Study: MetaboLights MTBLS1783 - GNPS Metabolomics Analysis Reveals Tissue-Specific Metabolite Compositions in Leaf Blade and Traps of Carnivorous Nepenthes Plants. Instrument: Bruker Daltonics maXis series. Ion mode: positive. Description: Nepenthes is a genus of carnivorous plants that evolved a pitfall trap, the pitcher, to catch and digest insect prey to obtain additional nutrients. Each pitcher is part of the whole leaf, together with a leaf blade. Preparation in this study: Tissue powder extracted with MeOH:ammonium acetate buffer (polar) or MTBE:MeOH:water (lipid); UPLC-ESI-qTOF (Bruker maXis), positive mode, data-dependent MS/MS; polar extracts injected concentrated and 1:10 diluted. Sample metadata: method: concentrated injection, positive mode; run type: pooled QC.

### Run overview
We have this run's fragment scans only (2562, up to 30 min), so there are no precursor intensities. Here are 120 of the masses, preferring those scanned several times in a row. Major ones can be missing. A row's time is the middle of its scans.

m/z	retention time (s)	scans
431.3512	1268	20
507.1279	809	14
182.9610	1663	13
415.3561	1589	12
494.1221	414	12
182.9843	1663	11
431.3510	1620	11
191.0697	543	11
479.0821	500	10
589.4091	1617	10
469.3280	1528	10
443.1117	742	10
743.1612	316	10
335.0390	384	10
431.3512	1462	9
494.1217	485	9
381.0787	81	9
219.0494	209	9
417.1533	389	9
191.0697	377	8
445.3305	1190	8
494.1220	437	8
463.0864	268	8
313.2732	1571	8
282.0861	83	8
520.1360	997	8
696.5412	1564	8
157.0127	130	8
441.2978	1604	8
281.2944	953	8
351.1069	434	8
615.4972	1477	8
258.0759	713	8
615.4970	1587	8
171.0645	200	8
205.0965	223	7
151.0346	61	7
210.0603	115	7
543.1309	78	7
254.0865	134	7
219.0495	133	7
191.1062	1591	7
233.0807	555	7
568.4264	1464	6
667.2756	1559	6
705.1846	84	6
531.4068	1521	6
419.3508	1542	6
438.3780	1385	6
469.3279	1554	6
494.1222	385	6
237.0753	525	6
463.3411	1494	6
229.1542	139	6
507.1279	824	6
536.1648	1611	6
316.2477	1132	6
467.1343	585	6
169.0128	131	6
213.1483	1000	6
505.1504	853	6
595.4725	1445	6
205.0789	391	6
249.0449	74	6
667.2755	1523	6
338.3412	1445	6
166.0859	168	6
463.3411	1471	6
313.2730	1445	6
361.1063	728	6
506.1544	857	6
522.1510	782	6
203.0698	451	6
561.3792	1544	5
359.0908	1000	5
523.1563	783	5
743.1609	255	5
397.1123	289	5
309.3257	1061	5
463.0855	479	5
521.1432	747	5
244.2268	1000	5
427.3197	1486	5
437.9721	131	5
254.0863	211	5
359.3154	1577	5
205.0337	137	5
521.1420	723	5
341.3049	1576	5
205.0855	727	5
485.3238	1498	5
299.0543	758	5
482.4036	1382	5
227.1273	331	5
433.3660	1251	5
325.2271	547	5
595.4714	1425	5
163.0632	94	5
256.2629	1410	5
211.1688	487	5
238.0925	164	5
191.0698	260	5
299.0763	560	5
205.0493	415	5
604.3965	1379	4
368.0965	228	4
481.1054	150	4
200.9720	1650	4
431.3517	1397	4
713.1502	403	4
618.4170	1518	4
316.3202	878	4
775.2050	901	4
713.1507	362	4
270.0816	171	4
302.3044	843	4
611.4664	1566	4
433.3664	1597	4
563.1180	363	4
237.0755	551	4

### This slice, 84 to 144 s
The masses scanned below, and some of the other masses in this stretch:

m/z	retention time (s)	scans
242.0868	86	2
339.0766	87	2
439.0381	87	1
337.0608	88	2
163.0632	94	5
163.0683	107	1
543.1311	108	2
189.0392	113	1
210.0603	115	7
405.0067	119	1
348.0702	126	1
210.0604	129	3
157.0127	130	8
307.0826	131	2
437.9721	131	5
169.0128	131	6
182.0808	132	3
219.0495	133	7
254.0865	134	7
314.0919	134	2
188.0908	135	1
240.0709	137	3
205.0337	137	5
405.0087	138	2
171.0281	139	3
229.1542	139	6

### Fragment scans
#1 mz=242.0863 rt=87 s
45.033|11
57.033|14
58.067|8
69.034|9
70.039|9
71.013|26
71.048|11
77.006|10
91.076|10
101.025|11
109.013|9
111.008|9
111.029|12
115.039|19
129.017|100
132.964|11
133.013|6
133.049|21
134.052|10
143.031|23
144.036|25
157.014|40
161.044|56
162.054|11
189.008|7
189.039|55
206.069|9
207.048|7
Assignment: Likely formula C7H12O8 ([M+NH4]+, ion C7H16NO8+).
Peak formulas, by exact mass:
m/z 189.039 C7H9O6+ loss of 2 H2O + NH3
m/z 161.044 C6H9O5+
m/z 157.014 C6H5O5+
m/z 133.049 C5H9O4+ loss of C2H7NO4
m/z 133.013 C4H5O5+
m/z 129.017 C5H5O4+
m/z 115.039 C5H7O3+
m/z 111.029 C2H7O5+ loss of C5H9NO3
m/z 111.008 C5H3O3+
m/z 109.013 C2H5O5+ loss of C5H11NO3
m/z 71.048 C4H7O+ loss of C3H9NO7
m/z 71.013 C3H3O2+
m/z 69.034 C4H5O+
m/z 57.033 C3H5O+ loss of C4H11NO7
m/z 45.033 C2H5O+ loss of C5H11NO7

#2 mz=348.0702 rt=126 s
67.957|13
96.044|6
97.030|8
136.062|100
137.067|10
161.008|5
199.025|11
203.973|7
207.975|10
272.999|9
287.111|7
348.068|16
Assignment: Likely formula C10H14N5O7P ([M+H]+, ion C10H15N5O7P+).
Chance of each structure for C10H14N5O7P [M+H]+:
adenosine 5'-monophosphate, Nc1ncnc2c1ncn2C1OC(COP(=O)(O)O)C(O)C1O, p=0.35
2'-Adenylic acid, Nc1ncnc2c1ncn2C1OC(CO)C(O)C1OP(=O)(O)O, p=0.10
3'-AMP, Nc1ncnc2c1ncn2C1OC(CO)C(OP(=O)(O)O)C1O, p=0.03
other, p=0.52
Peak formulas, by exact mass:
m/z 348.068 C10H15N5O7P+ precursor
m/z 207.975 C3H3N3O6P+ loss of C7H12N2O
m/z 96.044 C5H6NO+

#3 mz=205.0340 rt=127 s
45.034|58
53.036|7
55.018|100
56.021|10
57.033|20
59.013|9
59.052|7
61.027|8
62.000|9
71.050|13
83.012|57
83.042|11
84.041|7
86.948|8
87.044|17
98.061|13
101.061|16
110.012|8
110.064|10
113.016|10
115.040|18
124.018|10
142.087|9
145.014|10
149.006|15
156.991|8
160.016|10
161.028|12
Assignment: Composition C7H9O7+; not identified further.
Peak formulas, by exact mass:
m/z 145.014 C5H5O5+ loss of C2H4O2
m/z 87.044 C4H7O2+ loss of C3H2O5
m/z 83.012 C4H3O2+ loss of C3H6O5
m/z 59.013 C2H3O2+ loss of C5H6O5
m/z 57.033 C3H5O+ loss of C4H4O6
m/z 55.018 C3H3O+ loss of C4H6O6
m/z 45.034 C2H5O+ loss of C5H4O6

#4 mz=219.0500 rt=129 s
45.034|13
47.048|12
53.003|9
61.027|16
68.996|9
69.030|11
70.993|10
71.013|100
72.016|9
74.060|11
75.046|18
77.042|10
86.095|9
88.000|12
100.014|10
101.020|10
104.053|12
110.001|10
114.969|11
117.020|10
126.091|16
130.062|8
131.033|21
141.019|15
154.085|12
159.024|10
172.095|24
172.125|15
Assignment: Composition C8H11O7+; not identified further. This scan alone may not settle the call.

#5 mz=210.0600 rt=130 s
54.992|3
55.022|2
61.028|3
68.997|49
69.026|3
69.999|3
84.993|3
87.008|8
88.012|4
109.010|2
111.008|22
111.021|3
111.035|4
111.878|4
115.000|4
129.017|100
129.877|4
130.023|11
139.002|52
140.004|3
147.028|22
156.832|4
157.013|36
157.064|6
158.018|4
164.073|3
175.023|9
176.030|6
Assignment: [M+NH4]+ of C6H8O7, probably Citric acid, O=C(O)CC(O)(CC(=O)O)C(=O)O.
Chance of each structure for C6H8O7 [M+NH4]+:
Citric acid, O=C(O)CC(O)(CC(=O)O)C(=O)O, p=0.82
other, p=0.18
Peak formulas, by exact mass:
m/z 175.023 C6H7O6+ loss of H2O + NH3
m/z 157.013 C6H5O5+ loss of 2 H2O + NH3
m/z 147.028 C5H7O5+ loss of CH5NO2
m/z 129.017 C5H5O4+
m/z 111.008 C5H3O3+
m/z 87.008 C3H3O3+ loss of C3H9NO4
m/z 68.997 C3HO2+

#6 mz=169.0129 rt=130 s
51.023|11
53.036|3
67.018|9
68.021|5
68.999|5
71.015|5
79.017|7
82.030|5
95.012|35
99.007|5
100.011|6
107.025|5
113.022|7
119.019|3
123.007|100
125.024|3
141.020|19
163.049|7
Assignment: Likely formula C7H4O5 ([M+H]+, ion C7H5O5+).
Chance of each structure for C7H4O5 [M+H]+:
6-hydroxy-3,4-dioxocyclohexa-1,5-diene-1-carboxylic acid, O=C(O)C1=CC(=O)C(=O)C=C1O, p=0.09
O=C(O)c1ccc(O)c2ooc12, p=0.08
6-formyl-4-oxopyran-2-carboxylic acid, O=Cc1cc(=O)cc(C(=O)O)o1, p=0.03
3-(2,5-dioxofuran-3-yl)prop-2-enoic acid, O=C(O)C=CC1=CC(=O)OC1=O, p=0.03
other, p=0.77
Peak formulas, by exact mass:
m/z 113.022 C5H5O3+ loss of C2O2
m/z 99.007 C4H3O3+ loss of C3H2O2
m/z 95.012 C5H3O2+ loss of C2H2O3
m/z 79.017 C5H3O+ loss of C2H2O4
m/z 67.018 C4H3O+ loss of C3H2O4
m/z 51.023 C4H3+ loss of C3H2O5

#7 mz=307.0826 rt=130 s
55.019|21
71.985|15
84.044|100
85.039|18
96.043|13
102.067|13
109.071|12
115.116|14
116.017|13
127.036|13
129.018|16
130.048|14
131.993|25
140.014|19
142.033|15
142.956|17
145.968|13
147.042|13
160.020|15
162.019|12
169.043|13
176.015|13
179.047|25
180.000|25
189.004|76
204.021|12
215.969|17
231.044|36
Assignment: Small ions: 85.039 C3H5N2O+, 84.044 C4H6NO+. Possible markers: 84.044 (glutamate or glutamine fragment). No formula scored well. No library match.

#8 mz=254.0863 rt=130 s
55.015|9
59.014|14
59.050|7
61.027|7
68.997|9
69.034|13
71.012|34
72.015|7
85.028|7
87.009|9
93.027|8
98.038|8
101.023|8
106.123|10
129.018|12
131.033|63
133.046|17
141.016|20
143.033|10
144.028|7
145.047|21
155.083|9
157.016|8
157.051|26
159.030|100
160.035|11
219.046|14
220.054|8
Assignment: Tentative composition C8H16NO8+. This scan alone may not settle the call.

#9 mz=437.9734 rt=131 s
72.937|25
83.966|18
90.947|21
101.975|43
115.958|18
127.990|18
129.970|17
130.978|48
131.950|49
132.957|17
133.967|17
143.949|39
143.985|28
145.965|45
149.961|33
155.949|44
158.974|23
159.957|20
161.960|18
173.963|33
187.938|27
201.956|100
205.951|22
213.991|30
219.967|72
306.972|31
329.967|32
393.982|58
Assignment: Reads as inorganic or metal-containing ion.

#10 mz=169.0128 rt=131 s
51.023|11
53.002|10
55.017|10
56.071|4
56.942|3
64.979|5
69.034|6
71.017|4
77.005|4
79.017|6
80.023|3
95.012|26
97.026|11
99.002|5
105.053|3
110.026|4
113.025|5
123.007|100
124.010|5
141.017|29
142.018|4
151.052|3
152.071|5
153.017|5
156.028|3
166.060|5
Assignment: Likely formula C7H4O5 ([M+H]+, ion C7H5O5+). This scan alone may not settle the call.
Chance of each structure for C7H4O5 [M+H]+:
6-hydroxy-3,4-dioxocyclohexa-1,5-diene-1-carboxylic acid, O=C(O)C1=CC(=O)C(=O)C=C1O, p=0.09
O=C(O)c1ccc(O)c2ooc12, p=0.08
6-formyl-4-oxopyran-2-carboxylic acid, O=Cc1cc(=O)cc(C(=O)O)o1, p=0.03
3-(2,5-dioxofuran-3-yl)prop-2-enoic acid, O=C(O)C=CC1=CC(=O)OC1=O, p=0.03
other, p=0.77
Peak formulas, by exact mass:
m/z 95.012 C5H3O2+ loss of C2H2O3
m/z 69.034 C4H5O+ loss of C3O4
m/z 55.017 C3H3O+ loss of C4H2O4
m/z 53.002 C3HO+ loss of C4H4O4
m/z 51.023 C4H3+ loss of C3H2O5

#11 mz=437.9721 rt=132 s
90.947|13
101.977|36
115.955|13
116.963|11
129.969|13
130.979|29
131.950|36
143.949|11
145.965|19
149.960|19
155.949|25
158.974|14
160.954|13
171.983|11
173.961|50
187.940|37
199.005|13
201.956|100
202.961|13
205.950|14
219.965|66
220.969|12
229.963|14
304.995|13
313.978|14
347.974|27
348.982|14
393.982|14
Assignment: Reads as inorganic or metal-containing ion.

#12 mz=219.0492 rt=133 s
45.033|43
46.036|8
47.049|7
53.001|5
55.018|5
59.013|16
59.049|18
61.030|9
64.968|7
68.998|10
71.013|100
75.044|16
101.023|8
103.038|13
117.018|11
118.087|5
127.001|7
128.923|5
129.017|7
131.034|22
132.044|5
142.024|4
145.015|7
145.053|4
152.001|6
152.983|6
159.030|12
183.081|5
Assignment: Likely formula C8H10O7 ([M+H]+, ion C8H11O7+).
Chance of each structure for C8H10O7 [M+H]+:
dimethyl (2S,3S)-3-hydroxy-5-oxooxolane-2,3-dicarboxylate, COC(=O)C1OC(=O)CC1(O)C(=O)OC (in silico), p=0.07
COC(=O)C(O)C1OC(=O)C(OC)=C1O (in silico), p=0.03
other, p=0.90
Peak formulas, by exact mass:
m/z 131.034 C5H7O4+ loss of C3H4O3
m/z 127.001 C5H3O4+ loss of C3H8O3
m/z 117.018 C4H5O4+ loss of C4H6O3
m/z 103.038 C4H7O3+ loss of C4H4O4
m/z 101.023 C4H5O3+ loss of C4H6O4
m/z 75.044 C3H7O2+ loss of C5H4O5
m/z 71.013 C3H3O2+ loss of C5H8O5
m/z 59.049 C3H7O+ loss of C5H4O6
m/z 59.013 C2H3O2+ loss of C6H8O5
m/z 55.018 C3H3O+ loss of C5H8O6
m/z 47.049 C2H7O+ loss of C6H4O6
m/z 45.033 C2H5O+ loss of C6H6O6

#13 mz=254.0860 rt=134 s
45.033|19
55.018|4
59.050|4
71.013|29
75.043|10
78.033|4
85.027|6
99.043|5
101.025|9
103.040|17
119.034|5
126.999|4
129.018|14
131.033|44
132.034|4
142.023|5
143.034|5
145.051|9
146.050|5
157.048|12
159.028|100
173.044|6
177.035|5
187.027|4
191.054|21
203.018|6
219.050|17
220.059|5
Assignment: Likely formula C8H12O8 ([M+NH4]+, ion C8H16NO8+).
Chance of each structure for C8H12O8 [M+NH4]+:
COC(=O)C(O)C(O)(CC(=O)O)C(=O)OC, p=0.11
COC(=O)C1OC(O)C(O)OC1C(=O)OC (in silico), p=0.04
other, p=0.85
Peak formulas, by exact mass:
m/z 219.050 C8H11O7+ loss of H2O + NH3
m/z 191.054 C7H11O6+ loss of CH5NO2
m/z 173.044 C7H9O5+
m/z 159.028 C6H7O5+
m/z 157.048 C7H9O4+
m/z 143.034 C6H7O4+
m/z 131.033 C5H7O4+ loss of C3H9NO4
m/z 129.018 C5H5O4+
m/z 119.034 C4H7O4+ loss of C4H9NO4
m/z 99.043 C5H7O2+ loss of C3H9NO6
m/z 75.043 C3H7O2+ loss of C5H9NO6
m/z 71.013 C3H3O2+ loss of C5H13NO6
m/z 59.050 C3H7O+ loss of C5H9NO7
m/z 55.018 C3H3O+ loss of C5H13NO7
m/z 45.033 C2H5O+

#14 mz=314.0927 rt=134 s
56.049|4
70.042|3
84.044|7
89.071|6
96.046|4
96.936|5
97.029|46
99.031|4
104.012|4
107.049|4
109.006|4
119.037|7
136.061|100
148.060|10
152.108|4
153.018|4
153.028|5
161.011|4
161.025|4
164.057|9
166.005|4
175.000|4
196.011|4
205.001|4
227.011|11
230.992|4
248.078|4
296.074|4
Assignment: Tentatively 5'-Deoxy-5'-(methylsulfinyl)adenosine, C[S+]([O-])CC1OC(n2cnc3c(N)ncnc32)C(O)C1O (C11H15N5O4S, [M+H]+). This scan alone may not settle the call.
Chance of each structure for C11H15N5O4S [M+H]+:
5'-Deoxy-5'-(methylsulfinyl)adenosine, C[S+]([O-])CC1OC(n2cnc3c(N)ncnc32)C(O)C1O, p=0.64
other, p=0.36
Peak formulas, by exact mass:
m/z 227.011 C8H7N2O4S+ loss of C3H9N3
m/z 164.057 C6H6N5O+ loss of C5H10O3S
m/z 153.028 C6H5N2O3+ loss of C5H11N3OS
m/z 153.018 C7H5O4+ loss of C4H11N5S
m/z 148.060 C5H10NO4+ loss of C6H6N4S
m/z 107.049 C7H7O+
m/z 97.029 C5H5O2+
m/z 89.071 C3H9N2O+
m/z 84.044 C4H6NO+

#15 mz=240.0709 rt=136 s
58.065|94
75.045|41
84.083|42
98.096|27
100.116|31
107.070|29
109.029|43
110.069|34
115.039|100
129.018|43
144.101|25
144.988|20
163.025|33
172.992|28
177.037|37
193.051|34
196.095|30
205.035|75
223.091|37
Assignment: Neutral losses: H2O + NH3 to 205.035. Small ions: 115.039 C5H7O3+, 107.070 C4H11O3+. No formula scored well. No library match.

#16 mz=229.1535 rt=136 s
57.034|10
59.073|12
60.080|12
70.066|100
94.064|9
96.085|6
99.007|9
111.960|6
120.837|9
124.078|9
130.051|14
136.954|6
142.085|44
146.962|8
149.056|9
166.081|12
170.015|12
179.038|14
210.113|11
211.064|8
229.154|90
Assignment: Composition C11H21N2O3+; not identified further. This scan alone may not settle the call.
Peak formulas, by exact mass:
m/z 229.154 C11H21N2O3+ precursor
m/z 142.085 C7H12NO2+ loss of C4H9NO
m/z 99.007 C4H3O3+ loss of C7H18N2
m/z 94.064 C6H8N+ loss of C5H13NO3
m/z 70.066 C4H8N+ loss of C7H13NO3
m/z 60.080 C3H10N+ loss of C8H11NO3
m/z 57.034 C3H5O+ loss of C8H16N2O2

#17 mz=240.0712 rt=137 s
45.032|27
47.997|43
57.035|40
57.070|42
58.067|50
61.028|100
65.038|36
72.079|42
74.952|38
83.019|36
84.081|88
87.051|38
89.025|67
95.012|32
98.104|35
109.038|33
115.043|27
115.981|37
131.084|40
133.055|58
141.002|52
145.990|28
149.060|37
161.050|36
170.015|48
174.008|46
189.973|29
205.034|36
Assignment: Neutral losses: H2O + NH3 to 205.034. Small ions: 61.028 C2H5O2+, 57.070 C4H9+. Ranked ion formulas (unconfirmed): C7H14NO8+, score 0.09. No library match.

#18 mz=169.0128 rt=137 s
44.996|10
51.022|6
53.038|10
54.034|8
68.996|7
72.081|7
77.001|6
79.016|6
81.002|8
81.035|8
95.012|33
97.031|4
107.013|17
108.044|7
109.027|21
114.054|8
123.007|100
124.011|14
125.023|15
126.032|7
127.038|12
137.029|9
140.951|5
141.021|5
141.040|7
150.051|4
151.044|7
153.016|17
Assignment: Likely formula C7H4O5 ([M+H]+, ion C7H5O5+). This scan alone may not settle the call.
Peak formulas, by exact mass:
m/z 125.023 C6H5O3+ loss of CO2
m/z 95.012 C5H3O2+ loss of C2H2O3
m/z 53.038 C4H5+ loss of C3O5
m/z 44.996 CHO2+ loss of C6H4O3

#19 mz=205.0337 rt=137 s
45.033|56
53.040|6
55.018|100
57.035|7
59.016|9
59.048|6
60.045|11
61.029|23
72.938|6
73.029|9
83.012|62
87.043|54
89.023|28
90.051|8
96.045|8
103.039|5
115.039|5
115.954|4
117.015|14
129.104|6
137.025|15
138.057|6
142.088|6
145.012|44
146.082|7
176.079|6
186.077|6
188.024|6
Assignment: Tentative composition C7H9O7+. This scan alone may not settle the call.
Peak formulas, by exact mass:
m/z 145.012 C5H5O5+ loss of C2H4O2
m/z 115.039 C5H7O3+ loss of C2H2O4
m/z 103.039 C4H7O3+ loss of C3H2O4
m/z 89.023 C3H5O3+ loss of C4H4O4
m/z 83.012 C4H3O2+ loss of C3H6O5
m/z 73.029 C3H5O2+ loss of C4H4O5
m/z 61.029 C2H5O2+ loss of C5H4O5
m/z 59.048 C3H7O+ loss of C4H2O6
m/z 55.018 C3H3O+ loss of C4H6O6
m/z 45.033 C2H5O+ loss of C5H4O6

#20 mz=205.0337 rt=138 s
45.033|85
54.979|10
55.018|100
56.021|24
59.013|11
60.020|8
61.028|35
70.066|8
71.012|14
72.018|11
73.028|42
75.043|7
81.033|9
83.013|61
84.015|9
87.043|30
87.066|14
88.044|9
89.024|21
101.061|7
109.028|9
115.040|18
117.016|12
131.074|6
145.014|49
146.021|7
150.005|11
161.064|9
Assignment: Tentative composition C7H9O7+. This scan alone may not settle the call.
Peak formulas, by exact mass:
m/z 145.014 C5H5O5+ loss of C2H4O2
m/z 109.028 C6H5O2+ loss of CH4O5
m/z 83.013 C4H3O2+ loss of C3H6O5
m/z 81.033 C5H5O+ loss of C2H4O6
m/z 75.043 C3H7O2+ loss of C4H2O5
m/z 73.028 C3H5O2+ loss of C4H4O5
m/z 71.012 C3H3O2+ loss of C4H6O5
m/z 61.028 C2H5O2+ loss of C5H4O5
m/z 59.013 C2H3O2+ loss of C5H6O5
m/z 55.018 C3H3O+ loss of C4H6O6
m/z 45.033 C2H5O+ loss of C5H4O6

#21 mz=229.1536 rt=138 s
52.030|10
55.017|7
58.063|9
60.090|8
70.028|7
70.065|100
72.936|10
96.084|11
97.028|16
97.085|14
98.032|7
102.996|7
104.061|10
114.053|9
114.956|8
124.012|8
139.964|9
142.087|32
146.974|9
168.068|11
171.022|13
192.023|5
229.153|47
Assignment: Composition C11H21N2O3+; not identified further. Class: Carboxylic acids and derivatives. This scan alone may not settle the call.
Peak formulas, by exact mass:
m/z 229.153 C11H21N2O3+ precursor
m/z 97.028 C5H5O2+ loss of C6H16N2O
m/z 70.065 C4H8N+ loss of C7H13NO3
m/z 70.028 C3H4NO+ loss of C8H17NO2
m/z 55.017 C3H3O+ loss of C8H18N2O2

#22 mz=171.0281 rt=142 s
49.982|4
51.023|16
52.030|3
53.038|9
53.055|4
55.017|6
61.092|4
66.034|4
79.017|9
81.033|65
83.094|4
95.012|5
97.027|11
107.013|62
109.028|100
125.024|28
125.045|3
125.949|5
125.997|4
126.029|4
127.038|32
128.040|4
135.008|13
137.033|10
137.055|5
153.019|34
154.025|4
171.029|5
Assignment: Formula C7H6O5, ion [M+H]+. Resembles Gallic acid (O=C(O)c1cc(O)c(O)c(O)c1) but not peak for peak; possibly an isomer.
Peak formulas, by exact mass:
m/z 171.029 C7H7O5+ precursor
m/z 153.019 C7H5O4+ loss of H2O
m/z 127.038 C6H7O3+ loss of CO2
m/z 125.024 C6H5O3+ loss of CH2O2
m/z 109.028 C6H5O2+ loss of CH2O3
m/z 81.033 C5H5O+ loss of C2H2O4
m/z 55.017 C3H3O+ loss of C4H4O4
m/z 53.038 C4H5+ loss of C3H2O5

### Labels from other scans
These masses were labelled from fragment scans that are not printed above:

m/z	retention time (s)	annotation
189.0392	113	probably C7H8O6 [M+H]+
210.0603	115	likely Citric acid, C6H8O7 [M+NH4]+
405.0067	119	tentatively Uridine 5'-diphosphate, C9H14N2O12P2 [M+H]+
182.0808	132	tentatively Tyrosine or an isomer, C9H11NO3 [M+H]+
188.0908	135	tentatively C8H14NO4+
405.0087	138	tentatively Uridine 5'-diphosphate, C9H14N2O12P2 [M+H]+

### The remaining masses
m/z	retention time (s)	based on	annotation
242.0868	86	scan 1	probably C7H12O8 [M+NH4]+
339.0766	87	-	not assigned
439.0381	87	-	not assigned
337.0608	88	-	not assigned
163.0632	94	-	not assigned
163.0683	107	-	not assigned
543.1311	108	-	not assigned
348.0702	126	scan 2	probably C10H14N5O7P [M+H]+
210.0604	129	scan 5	likely Citric acid, C6H8O7 [M+NH4]+
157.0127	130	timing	probably [M+H-2H2O]+ of the molecule that gives 210.0604 (likely Citric acid)
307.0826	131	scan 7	not assigned
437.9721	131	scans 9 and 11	probably an inorganic or metal-containing ion
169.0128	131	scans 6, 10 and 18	probably C7H4O5 [M+H]+
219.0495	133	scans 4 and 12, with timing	probably [M+H-H2O]+ of the molecule that gives 254.0865 (C8H12O8)
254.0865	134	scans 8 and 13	probably C8H12O8 [M+NH4]+
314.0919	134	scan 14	tentatively 5'-Deoxy-5'-(methylsulfinyl)adenosine, C11H15N5O4S [M+H]+
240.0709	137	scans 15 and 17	not assigned
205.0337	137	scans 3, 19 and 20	C7H9O7+
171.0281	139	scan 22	tentatively Gallic acid or an isomer, C7H6O5 [M+H]+
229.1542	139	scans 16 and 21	probably C11H21N2O3+

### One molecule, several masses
- At 129 s, 2 masses probably come from one molecule, likely Citric acid (C6H8O7): 210.0604 [M+NH4]+ and 157.0127 [M+H-2H2O]+.
- At 134 s, 2 masses probably come from one molecule, C8H12O8: 254.0865 [M+NH4]+ and 219.0495 [M+H-H2O]+.